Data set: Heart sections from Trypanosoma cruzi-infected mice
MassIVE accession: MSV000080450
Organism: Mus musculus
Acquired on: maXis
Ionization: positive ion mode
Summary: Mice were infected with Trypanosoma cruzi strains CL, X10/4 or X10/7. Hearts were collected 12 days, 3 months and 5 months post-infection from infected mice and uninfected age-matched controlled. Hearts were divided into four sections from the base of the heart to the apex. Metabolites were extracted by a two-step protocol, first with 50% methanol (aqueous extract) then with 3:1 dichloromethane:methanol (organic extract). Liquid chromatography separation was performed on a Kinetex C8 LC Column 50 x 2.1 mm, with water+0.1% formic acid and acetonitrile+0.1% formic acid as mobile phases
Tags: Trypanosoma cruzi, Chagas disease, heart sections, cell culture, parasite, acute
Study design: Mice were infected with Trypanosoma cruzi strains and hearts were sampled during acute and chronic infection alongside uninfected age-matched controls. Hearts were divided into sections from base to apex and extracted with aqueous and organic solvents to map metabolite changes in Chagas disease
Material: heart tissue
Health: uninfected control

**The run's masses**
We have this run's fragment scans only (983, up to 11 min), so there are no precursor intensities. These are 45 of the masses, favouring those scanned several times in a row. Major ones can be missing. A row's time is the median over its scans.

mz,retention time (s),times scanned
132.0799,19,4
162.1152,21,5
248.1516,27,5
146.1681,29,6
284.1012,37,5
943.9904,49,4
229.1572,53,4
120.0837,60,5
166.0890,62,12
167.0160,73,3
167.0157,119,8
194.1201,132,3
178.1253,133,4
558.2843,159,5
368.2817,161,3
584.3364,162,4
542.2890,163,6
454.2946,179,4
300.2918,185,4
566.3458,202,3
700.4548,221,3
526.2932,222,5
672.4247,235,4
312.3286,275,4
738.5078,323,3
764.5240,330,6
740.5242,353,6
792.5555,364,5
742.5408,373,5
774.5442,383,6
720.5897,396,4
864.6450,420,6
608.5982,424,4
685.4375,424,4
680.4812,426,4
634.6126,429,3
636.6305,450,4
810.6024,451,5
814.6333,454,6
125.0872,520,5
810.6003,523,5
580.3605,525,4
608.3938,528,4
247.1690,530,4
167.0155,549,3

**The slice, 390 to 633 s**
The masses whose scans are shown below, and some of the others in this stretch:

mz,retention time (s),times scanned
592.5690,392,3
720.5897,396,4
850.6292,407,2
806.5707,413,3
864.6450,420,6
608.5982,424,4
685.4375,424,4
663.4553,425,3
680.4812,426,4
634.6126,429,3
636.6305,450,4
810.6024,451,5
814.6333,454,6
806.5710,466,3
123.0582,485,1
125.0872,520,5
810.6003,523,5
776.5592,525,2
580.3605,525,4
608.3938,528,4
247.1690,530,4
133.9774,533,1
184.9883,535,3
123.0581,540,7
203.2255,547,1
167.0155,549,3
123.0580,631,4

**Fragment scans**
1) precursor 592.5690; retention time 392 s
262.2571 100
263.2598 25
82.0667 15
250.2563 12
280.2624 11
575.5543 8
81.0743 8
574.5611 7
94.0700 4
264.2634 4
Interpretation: Composition C38H74NO3+; not identified further. This scan alone may not settle the call. Some main peaks are unassigned, so the spectrum may be mixed.

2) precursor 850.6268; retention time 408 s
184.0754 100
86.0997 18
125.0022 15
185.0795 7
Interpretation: Tentative composition C49H87NO8P+.

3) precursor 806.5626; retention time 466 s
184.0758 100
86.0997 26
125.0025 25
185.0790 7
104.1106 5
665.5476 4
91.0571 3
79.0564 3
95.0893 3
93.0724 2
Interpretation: Ion C42H81NO11P+, likely [M+H]+ of C42H80NO11P; structure open. Estimated probability 0.78. Class: Glycerophospholipids.

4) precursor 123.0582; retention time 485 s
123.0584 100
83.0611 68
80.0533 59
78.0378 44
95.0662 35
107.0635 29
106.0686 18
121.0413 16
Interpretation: Mass differences fit HNCO to 80.0533, CH3NO to 78.0378. Formula: undetermined. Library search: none.

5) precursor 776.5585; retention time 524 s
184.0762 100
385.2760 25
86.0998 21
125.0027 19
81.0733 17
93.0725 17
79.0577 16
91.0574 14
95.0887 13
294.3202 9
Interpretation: Tentative composition C45H79NO7P+. This scan alone may not settle the call. Estimated probability 0.80.

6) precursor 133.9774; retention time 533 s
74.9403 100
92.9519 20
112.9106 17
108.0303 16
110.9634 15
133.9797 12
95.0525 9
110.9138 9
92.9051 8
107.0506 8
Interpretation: Likely inorganic or metal-containing ion. This scan alone may not settle the call. Estimated probability 0.68.

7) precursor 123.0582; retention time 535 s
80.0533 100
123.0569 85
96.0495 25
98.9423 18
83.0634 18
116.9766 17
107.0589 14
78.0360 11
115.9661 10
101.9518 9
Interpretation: Mass differences fit HNCO to 80.0533, CH3NO to 78.0360. Formula: undetermined. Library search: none.

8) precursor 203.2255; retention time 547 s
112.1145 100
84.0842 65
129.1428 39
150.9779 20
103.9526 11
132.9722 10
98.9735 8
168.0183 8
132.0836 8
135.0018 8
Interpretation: Tentative composition C10H27N4+. This scan alone may not settle the call. Some main peaks are unassigned, so the spectrum may be mixed.

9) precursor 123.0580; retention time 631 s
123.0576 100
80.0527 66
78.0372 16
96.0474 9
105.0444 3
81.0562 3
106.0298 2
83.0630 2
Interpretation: Mass differences fit HCN to 96.0474, HNCO to 80.0527, CH3NO to 78.0372. Formula: undetermined. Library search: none.

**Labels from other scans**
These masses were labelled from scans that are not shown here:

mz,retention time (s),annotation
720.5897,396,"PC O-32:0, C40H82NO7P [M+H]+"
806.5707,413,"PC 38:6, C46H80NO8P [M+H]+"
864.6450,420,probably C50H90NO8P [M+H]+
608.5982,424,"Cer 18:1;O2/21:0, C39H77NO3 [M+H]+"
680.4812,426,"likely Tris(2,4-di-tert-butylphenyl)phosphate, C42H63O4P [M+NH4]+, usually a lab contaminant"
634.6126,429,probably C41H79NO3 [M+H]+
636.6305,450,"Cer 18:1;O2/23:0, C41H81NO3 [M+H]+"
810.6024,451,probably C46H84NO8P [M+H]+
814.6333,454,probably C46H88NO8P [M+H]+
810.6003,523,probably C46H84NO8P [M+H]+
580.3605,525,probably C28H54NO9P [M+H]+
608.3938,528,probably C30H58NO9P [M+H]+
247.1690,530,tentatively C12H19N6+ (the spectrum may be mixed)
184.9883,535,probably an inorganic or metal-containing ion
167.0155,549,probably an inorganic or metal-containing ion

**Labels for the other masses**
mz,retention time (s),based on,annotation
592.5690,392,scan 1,probably C38H74NO3+ (the spectrum may be mixed)
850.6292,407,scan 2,perhaps an isotope peak of C49H87NO8P+
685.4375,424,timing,"probably [M+Na]+ of the molecule that gives 680.4812 (likely Tris(2,4-di-tert-butylphenyl)phosphate), usually a lab contaminant"
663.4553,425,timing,"probably [M+H]+ of the molecule that gives 680.4812 (likely Tris(2,4-di-tert-butylphenyl)phosphate), usually a lab contaminant"
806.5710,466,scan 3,probably C42H80NO11P [M+H]+
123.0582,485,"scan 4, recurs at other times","no label (perhaps background, or a peak's tail)"
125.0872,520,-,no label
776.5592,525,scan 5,tentatively C45H79NO7P+
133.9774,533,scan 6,probably an inorganic or metal-containing ion
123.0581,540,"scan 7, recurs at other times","no label (perhaps background, or a peak's tail)"
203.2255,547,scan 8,tentatively C10H27N4+ (the spectrum may be mixed)
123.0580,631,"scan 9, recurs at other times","no label (perhaps background, or a peak's tail)"

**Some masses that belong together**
- At 426 s, 3 masses probably come from one molecule, likely Tris(2,4-di-tert-butylphenyl)phosphate (C42H63O4P), usually a lab contaminant: 680.4812 [M+NH4]+, 663.4553 [M+H]+ and 685.4375 [M+Na]+.